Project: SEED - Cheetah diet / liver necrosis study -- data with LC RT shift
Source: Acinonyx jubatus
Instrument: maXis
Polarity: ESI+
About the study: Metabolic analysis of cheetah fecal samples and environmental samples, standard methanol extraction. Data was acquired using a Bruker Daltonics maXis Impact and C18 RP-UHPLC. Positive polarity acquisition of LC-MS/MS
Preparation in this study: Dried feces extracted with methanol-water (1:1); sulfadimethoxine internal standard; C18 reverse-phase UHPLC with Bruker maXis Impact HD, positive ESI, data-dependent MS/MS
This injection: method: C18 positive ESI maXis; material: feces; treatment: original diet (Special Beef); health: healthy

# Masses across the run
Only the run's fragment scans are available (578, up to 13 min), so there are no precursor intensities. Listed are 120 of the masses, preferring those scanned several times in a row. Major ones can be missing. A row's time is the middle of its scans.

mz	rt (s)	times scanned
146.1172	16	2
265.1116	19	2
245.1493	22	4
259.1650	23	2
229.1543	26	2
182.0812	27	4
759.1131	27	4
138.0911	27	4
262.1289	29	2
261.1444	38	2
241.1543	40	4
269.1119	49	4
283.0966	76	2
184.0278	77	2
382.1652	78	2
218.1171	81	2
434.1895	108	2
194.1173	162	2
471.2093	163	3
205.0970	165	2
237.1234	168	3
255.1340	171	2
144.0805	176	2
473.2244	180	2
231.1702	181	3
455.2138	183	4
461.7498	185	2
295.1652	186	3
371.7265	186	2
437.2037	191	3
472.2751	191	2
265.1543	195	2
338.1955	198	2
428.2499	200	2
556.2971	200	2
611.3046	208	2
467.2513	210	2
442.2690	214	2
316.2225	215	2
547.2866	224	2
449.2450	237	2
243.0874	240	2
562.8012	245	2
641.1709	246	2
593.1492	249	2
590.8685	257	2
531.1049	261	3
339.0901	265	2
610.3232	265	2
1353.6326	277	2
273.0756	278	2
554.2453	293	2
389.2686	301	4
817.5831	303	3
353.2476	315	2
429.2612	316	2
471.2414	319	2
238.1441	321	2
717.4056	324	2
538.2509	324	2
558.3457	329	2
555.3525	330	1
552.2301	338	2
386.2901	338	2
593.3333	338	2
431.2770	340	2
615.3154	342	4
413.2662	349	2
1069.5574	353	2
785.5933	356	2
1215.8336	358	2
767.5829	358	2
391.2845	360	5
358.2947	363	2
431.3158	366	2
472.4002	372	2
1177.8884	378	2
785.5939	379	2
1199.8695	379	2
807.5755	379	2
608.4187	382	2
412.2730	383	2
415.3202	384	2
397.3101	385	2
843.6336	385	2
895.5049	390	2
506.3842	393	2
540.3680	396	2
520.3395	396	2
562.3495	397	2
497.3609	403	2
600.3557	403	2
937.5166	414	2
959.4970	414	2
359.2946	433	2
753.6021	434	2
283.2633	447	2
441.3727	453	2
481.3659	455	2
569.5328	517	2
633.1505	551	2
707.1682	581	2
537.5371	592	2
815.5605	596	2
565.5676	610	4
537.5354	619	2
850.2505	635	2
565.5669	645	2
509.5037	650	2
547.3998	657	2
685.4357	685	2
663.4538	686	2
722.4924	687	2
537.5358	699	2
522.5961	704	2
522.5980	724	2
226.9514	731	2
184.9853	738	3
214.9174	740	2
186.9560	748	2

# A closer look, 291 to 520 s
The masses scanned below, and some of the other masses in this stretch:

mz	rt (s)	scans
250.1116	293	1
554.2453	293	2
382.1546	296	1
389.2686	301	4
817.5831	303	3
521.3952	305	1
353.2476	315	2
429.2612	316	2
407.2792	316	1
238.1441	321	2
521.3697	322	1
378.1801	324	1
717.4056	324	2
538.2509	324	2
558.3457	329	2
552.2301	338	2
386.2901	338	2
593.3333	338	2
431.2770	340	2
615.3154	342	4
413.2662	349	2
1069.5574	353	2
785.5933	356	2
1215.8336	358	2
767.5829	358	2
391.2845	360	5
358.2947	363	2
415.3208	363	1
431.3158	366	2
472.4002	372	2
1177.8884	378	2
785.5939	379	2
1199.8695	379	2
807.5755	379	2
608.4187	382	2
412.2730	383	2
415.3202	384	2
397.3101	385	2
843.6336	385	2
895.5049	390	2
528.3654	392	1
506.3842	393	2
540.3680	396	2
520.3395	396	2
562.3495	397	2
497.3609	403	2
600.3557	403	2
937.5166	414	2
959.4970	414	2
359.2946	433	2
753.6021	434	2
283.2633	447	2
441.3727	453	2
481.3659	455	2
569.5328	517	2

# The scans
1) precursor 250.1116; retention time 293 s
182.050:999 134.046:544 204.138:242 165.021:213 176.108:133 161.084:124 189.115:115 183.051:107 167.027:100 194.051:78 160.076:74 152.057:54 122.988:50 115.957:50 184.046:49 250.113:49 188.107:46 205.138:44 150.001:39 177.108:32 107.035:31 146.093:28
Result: [M+H]+ of C11H15N5S; best candidate, uncertain: N-(3-methylbut-2-enyl)-2-methylsulfanyl-7H-purin-6-amine, CSc1nc(NCC=C(C)C)c2[nH]cnc2n1. A better scan would help confirm this. Confidence 0.61.
Ranked candidates for C11H15N5S [M+H]+: 61% N-(3-methylbut-2-enyl)-2-methylsulfanyl-7H-purin-6-amine, CSc1nc(NCC=C(C)C)c2[nH]cnc2n1 | 39% none of these

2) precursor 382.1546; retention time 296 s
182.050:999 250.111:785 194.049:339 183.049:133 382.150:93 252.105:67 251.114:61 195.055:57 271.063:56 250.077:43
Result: Assigned ions: 194.049 C7H8N5S+, 182.050 C6H8N5S+. Likely CSc1nc(NCC=C(C)C)c2ncn(C3OC(CO)C(O)C3O)c2n1 (C16H23N5O4S, [M+H]+). Confidence 0.75. Class: Purine nucleosides.
Ranked candidates for C16H23N5O4S [M+H]+: 75% CSc1nc(NCC=C(C)C)c2ncn(C3OC(CO)C(O)C3O)c2n1 | 25% none of these

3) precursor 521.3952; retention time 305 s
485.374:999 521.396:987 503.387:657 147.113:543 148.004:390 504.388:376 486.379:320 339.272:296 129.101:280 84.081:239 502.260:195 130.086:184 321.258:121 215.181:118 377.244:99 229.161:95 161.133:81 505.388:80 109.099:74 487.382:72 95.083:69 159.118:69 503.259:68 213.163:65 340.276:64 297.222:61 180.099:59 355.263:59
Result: Fragments: 485.374 C30H49N2O3+, 147.113 C6H15N2O2+, 129.101 C6H13N2O+. [M+H]+ of C30H52N2O5; probably Lys-DCA, CC(CCC(=O)NC(CCCCN)C(=O)O)C1CCC2C3CCC4CC(O)CCC4(C)C3CC(O)C12C or a near isomer.

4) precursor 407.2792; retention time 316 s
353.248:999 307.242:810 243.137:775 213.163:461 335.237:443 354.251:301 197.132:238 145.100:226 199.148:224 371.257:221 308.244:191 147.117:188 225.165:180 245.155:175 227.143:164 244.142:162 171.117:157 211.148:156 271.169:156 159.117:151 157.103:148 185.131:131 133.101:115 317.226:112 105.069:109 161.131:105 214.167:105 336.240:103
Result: Peaks explained: 353.248 C24H33O2+, 307.242 C23H31+. [M+H]+, C24H38O5, CC(CCC(=O)O)C1CCC2C3C(O)CC4CC(O)CCC4(C)C3CC(=O)C12C, 3-alpha-7-beta-12-keto [level 2]. Compound class: Lipids and lipid-like molecules / Steroids and steroid derivatives.

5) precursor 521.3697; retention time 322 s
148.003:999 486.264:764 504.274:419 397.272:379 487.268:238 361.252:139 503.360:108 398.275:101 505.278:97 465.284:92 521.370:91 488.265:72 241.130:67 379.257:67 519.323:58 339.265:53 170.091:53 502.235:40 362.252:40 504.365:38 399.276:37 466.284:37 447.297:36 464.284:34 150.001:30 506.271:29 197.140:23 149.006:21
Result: C28H49N4O5+; most likely C28H48N4O5 as [M+H]+. No structure assigned. A better scan would help confirm this. Confidence 0.87.
Ranked candidates for C28H48N4O5 [M+H]+: 13% CCCCCCC(O)CC=CCCCCCCCC(=O)NCCC(=O)NC(Cc1cncn1C)C(=O)O (in silico) | 87% none of these

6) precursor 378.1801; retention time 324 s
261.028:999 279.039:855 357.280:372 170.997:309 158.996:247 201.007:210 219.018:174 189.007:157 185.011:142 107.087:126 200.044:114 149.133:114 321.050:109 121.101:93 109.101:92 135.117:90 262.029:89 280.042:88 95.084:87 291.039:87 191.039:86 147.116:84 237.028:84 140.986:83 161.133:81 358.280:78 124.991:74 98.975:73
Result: Fragments with one fitting formula: 161.133 C12H17+, 149.133 C11H17+, 121.101 C9H13+, 109.101 C8H13+.

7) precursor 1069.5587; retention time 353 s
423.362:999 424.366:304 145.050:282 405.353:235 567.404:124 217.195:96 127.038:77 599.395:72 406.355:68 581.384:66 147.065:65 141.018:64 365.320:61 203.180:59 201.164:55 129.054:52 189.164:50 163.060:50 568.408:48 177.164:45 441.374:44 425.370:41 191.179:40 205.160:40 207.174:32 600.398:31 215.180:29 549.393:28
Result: Assigned product ions: 423.362 C30H47O+, 405.353 C30H45+, 145.050 C6H9O4+. [M+H]+ of C54H84O21; probably Soyasaponin bg, CC1=C(O)C(=O)CC(OC2CC(C)(C)CC3C4=CCC5C6(C)CCC(OC7OC(C(=O)O)C(O)C(O)C7OC7OC(CO)C(O)C(O)C7OC7OC(C)C(O)C(O)C7O)C(C)(CO)C6CCC5(C)C4(C)CCC23C)O1 or a near isomer. Confidence 0.72.

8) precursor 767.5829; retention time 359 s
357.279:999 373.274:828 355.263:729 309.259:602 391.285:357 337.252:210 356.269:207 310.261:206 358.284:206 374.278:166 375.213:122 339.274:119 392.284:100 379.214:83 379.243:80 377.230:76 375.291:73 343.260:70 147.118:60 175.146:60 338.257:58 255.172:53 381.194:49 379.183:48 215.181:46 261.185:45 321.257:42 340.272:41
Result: [M+H]+ of C48H78O7; a weak lead is CC(CCC(=O)OC1CCC2(C)C(C1)CC(O)C1C2CCC2(C)C(C(C)CCC(=O)O)CCC12)C1CCC2C3C(O)CC4CC(O)CCC4(C)C3CCC12C or something close to it. Confidence 0.52. Class: Steroids and steroid derivatives.
Ranked candidates for C48H78O7 [M+H]+: 10% CC(CCC(=O)OC1CCC2(C)C(CCC3C2CC(O)C2(C)C(C(C)CCC(=O)O)CCC32)C1)C1CCC2C3CCC4CC(O)CCC4(C)C3CC(O)C12C | 10% CC(CCC(=O)OC1CCC2(C)C(C1)CC(O)C1C2CCC2(C)C(C(C)CCC(=O)O)CCC12)C1CCC2C3C(O)CC4CC(O)CCC4(C)C3CCC12C | 4% CC(CCC(=O)O)C1CCC2C3C(O)CC4CC(OC(=O)CCC(C)C5CCC6C7CCC8CC(O)CCC8(C)C7CC(O)C56C)CCC4(C)C3CCC12C | 3% CC(CCC(=O)OC1CCC2(C)C(CCC3C2CC(O)C2(C)C(C(C)CCC(=O)O)CCC32)C1)C1CCC2C3C(O)CC4CC(O)CCC4(C)C3CCC12C | 73% none of these

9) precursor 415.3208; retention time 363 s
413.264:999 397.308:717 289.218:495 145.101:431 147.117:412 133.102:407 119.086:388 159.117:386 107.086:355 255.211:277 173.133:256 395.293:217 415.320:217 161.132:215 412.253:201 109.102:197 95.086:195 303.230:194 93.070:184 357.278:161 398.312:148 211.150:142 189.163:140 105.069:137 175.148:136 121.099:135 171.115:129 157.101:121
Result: Assigned product ions: 397.308 C27H41O2+, 159.117 C12H15+, 147.117 C11H15+, 145.101 C11H13+, 133.102 C10H13+, 119.086 C9H11+. Composition C27H43O3+; not identified further. Confidence 1.00. Class: Steroids and steroid derivatives.

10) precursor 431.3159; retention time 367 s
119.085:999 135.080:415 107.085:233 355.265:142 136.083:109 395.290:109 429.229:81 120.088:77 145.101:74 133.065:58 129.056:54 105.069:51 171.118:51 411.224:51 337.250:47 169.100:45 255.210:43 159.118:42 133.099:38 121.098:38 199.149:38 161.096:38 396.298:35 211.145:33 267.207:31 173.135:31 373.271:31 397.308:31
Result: C27H43O4+; most likely C27H42O4 as [M+H]+. No structure assigned. Confidence 0.81.

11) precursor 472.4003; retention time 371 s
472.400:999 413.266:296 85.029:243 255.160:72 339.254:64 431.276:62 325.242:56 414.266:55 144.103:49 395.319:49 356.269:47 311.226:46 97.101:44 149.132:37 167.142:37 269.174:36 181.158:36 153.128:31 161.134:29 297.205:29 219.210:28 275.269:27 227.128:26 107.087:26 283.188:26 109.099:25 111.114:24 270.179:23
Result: Assigned product ions: 227.128 C12H19O4+, 219.210 C16H27+, 181.158 C12H21O+, 149.132 C11H17+, 97.101 C7H13+, 85.029 C4H5O2+. CAR 20:0;O, C27H53NO5, [M+H]+; acylcarnitine by its class-specific fragments.

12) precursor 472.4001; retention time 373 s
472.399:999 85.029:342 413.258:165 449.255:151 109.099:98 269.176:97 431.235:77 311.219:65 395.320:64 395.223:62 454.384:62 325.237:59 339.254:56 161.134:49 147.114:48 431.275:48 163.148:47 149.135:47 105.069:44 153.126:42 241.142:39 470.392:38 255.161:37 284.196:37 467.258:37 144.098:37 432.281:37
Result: Assigned ions: 163.148 C12H19+, 105.069 C8H9+, 85.029 C4H5O2+. Ion formula probably C27H54NO5+.

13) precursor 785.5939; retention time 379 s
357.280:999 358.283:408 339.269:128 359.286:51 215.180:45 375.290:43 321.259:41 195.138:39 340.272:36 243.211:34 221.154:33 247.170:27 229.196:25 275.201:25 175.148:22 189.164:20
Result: Composition C48H81O8+; not identified further.

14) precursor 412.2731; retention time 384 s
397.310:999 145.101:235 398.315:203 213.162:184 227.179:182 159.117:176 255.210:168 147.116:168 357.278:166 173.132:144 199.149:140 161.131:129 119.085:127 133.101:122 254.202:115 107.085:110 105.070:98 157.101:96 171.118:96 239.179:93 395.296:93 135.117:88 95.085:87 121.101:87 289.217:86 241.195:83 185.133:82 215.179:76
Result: Fragments with one fitting formula: 173.132 C13H17+, 159.117 C12H15+, 147.116 C11H15+, 145.101 C11H13+, 119.085 C9H11+.

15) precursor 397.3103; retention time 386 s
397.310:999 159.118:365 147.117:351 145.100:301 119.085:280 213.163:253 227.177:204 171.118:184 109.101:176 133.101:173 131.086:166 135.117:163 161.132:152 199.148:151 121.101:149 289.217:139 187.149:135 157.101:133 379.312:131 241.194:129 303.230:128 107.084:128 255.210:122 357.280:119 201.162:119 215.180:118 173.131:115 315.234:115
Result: Assigned ions: 213.163 C16H21+, 171.118 C13H15+, 147.117 C11H15+, 145.100 C11H13+, 119.085 C9H11+, 109.101 C8H13+. C27H41O2+; most likely C27H44O4 as [M+H-2H2O]+. No structure assigned. Confidence 0.77. Class: Steroids and steroid derivatives.

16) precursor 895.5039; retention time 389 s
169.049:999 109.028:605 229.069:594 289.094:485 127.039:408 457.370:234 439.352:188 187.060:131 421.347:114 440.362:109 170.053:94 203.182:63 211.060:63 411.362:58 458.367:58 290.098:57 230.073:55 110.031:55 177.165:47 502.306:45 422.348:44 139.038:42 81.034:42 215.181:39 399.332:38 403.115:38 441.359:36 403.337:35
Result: C47H75O16+; most likely C47H74O16 as [M+H]+. No structure assigned. Confidence 0.80. Class: Prenol lipids.

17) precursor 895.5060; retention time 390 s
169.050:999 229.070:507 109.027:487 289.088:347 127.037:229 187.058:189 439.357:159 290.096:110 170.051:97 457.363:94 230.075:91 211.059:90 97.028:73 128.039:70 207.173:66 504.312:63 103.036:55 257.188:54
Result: Ion formula probably C47H75O16+. This ion alone may not settle the call. Confidence 0.71.

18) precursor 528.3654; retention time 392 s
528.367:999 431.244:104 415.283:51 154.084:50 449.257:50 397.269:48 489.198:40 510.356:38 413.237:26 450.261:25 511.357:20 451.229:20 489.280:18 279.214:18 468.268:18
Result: Ion formula probably C30H51NNaO5+. A better scan would help confirm this.

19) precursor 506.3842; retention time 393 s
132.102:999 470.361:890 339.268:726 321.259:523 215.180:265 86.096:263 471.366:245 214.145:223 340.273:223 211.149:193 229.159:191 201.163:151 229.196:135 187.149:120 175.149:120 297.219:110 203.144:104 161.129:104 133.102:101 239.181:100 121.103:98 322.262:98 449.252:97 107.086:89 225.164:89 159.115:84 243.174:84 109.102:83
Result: [M+H]+ of C30H51NO5; probably leucinodeoxycholic acid, CC(C)CC(NC(=O)CCC(C)C1CCC2C3CCC4CC(O)CCC4(C)C3CC(O)C12C)C(=O)O or a near isomer. Confidence 0.75. Class: Steroids and steroid derivatives.

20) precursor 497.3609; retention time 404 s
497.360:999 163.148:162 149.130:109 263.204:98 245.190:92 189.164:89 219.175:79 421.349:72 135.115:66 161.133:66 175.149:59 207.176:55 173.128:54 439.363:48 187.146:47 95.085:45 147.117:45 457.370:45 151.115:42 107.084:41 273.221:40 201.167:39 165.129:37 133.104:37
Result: Ion formula probably C30H50NaO4+. A better scan would help confirm this. Confidence 0.78.

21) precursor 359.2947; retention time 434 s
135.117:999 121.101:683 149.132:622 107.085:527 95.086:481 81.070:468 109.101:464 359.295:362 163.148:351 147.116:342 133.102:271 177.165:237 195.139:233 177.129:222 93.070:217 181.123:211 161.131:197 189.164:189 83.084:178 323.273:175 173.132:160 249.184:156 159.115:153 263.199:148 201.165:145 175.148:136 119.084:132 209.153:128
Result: [M+H-H2O]+ of C24H40O3; best candidate, uncertain: Lithocholic acid, CC(CCC(=O)O)C1CCC2C3CCC4CC(O)CCC4(C)C3CCC12C. Confidence 0.60. Class: Steroids and steroid derivatives.
Ranked candidates for C24H40O3 [M+H-H2O]+: 60% Lithocholic acid, CC(CCC(=O)O)C1CCC2C3CCC4CC(O)CCC4(C)C3CCC12C | 4% CC(CCC(=O)O)C1CCC2C3CCC4CCCC(O)C4(C)C3CCC12C | 3% 7alpha-Hydroxy-5beta-cholan-24-oic Acid, CC(CCC(=O)O)C1CCC2C3C(O)CC4CCCCC4(C)C3CCC12C | 33% none of these

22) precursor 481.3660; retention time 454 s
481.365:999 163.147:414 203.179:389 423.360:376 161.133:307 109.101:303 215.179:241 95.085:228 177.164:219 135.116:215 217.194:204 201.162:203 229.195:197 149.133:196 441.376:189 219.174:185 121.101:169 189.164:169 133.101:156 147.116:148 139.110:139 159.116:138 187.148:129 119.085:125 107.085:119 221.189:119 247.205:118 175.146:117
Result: C30H50NaO3+; most likely C30H50O3 as [M+Na]+. No structure assigned. Confidence 0.87.

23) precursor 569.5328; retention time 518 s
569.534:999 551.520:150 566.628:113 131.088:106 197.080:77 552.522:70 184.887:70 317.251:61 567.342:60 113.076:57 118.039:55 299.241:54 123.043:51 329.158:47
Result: Likely inorganic or metal-containing ion. A better scan would help confirm this. Confidence 0.78.

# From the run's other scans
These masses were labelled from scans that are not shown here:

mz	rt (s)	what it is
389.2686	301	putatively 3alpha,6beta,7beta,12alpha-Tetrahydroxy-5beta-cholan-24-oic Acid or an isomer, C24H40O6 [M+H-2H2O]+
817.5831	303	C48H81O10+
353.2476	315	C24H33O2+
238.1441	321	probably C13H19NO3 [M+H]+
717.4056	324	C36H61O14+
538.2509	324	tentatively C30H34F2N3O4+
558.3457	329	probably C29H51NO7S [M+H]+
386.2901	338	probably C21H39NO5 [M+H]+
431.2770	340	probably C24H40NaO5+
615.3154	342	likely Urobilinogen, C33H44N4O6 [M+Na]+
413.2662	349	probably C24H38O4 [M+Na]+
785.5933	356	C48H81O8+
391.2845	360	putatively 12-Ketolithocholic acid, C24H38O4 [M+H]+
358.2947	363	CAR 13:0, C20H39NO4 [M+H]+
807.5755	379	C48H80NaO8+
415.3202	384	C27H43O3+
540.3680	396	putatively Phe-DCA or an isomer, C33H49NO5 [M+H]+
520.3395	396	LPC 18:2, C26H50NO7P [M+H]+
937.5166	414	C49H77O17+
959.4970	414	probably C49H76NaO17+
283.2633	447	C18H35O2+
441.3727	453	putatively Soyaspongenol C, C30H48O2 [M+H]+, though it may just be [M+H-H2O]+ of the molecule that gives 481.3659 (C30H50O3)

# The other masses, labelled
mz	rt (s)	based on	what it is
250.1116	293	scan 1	tentatively N-(3-methylbut-2-enyl)-2-methylsulfanyl-7H-purin-6-amine, C11H15N5S [M+H]+
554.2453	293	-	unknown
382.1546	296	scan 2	likely CSc1nc(NCC=C(C)C)c2ncn(C3OC(CO)C(O)C3O)c2n1, C16H23N5O4S [M+H]+
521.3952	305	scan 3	likely Lys-DCA or an isomer, C30H52N2O5 [M+H]+
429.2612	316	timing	probably [M+Na]+ of the molecule that gives 407.2792 (putatively 3-alpha-7-beta-12-keto)
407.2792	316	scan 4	putatively 3-alpha-7-beta-12-keto, C24H38O5 [M+H]+
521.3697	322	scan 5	probably C28H48N4O5 [M+H]+
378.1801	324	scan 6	unknown
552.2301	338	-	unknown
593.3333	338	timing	probably [M+H]+ of the molecule that gives 615.3154 (likely Urobilinogen)
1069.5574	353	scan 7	likely Soyasaponin bg or an isomer, C54H84O21 [M+H]+
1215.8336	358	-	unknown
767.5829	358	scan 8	tentatively CC(CCC(=O)OC1CCC2(C)C(C1)CC(O)C1C2CCC2(C)C(C(C)CCC(=O)O)CCC12)C1CCC2C3C(O)CC4CC(O)CCC4(C)C3CCC12C or an isomer, C48H78O7 [M+H]+
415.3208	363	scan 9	C27H43O3+
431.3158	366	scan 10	probably C27H42O4 [M+H]+
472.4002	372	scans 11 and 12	CAR 20:0;O, C27H53NO5 [M+H]+
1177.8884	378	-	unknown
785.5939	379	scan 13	probably C48H81O8+
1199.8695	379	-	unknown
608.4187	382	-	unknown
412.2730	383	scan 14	unknown
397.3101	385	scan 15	probably C27H44O4 [M+H-2H2O]+
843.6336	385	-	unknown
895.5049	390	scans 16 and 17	probably C47H74O16 [M+H]+
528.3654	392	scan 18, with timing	probably [M+Na]+ of the molecule that gives 506.3842 (likely leucinodeoxycholic acid or an isomer)
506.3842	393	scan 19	likely leucinodeoxycholic acid or an isomer, C30H51NO5 [M+H]+
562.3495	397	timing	probably [M+Na]+ of the molecule that gives 540.3680 (putatively Phe-DCA or an isomer)
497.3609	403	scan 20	tentatively C30H50NaO4+
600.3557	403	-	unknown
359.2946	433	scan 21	tentatively Lithocholic acid, C24H40O3 [M+H-H2O]+
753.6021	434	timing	probably [2M+H]+ of the molecule that gives 359.2946 (tentatively Lithocholic acid)
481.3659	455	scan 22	probably C30H50O3 [M+Na]+
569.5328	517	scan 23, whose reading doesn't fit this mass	unknown

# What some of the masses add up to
- At 316 s, 2 masses probably come from one molecule, putatively 3-alpha-7-beta-12-keto (C24H38O5): 407.2792 [M+H]+ and 429.2612 [M+Na]+.
- At 342 s, 2 masses probably come from one molecule, likely Urobilinogen (C33H44N4O6): 615.3154 [M+Na]+ and 593.3333 [M+H]+.
- At 393 s, 2 masses probably come from one molecule, likely leucinodeoxycholic acid or an isomer (C30H51NO5): 506.3842 [M+H]+ and 528.3654 [M+Na]+.
- At 396 s, 2 masses probably come from one molecule, putatively Phe-DCA or an isomer (C33H49NO5): 540.3680 [M+H]+ and 562.3495 [M+Na]+.
- At 433 s, 2 masses probably come from one molecule, tentatively Lithocholic acid (C24H40O3): 359.2946 [M+H-H2O]+ and 753.6021 [2M+H]+.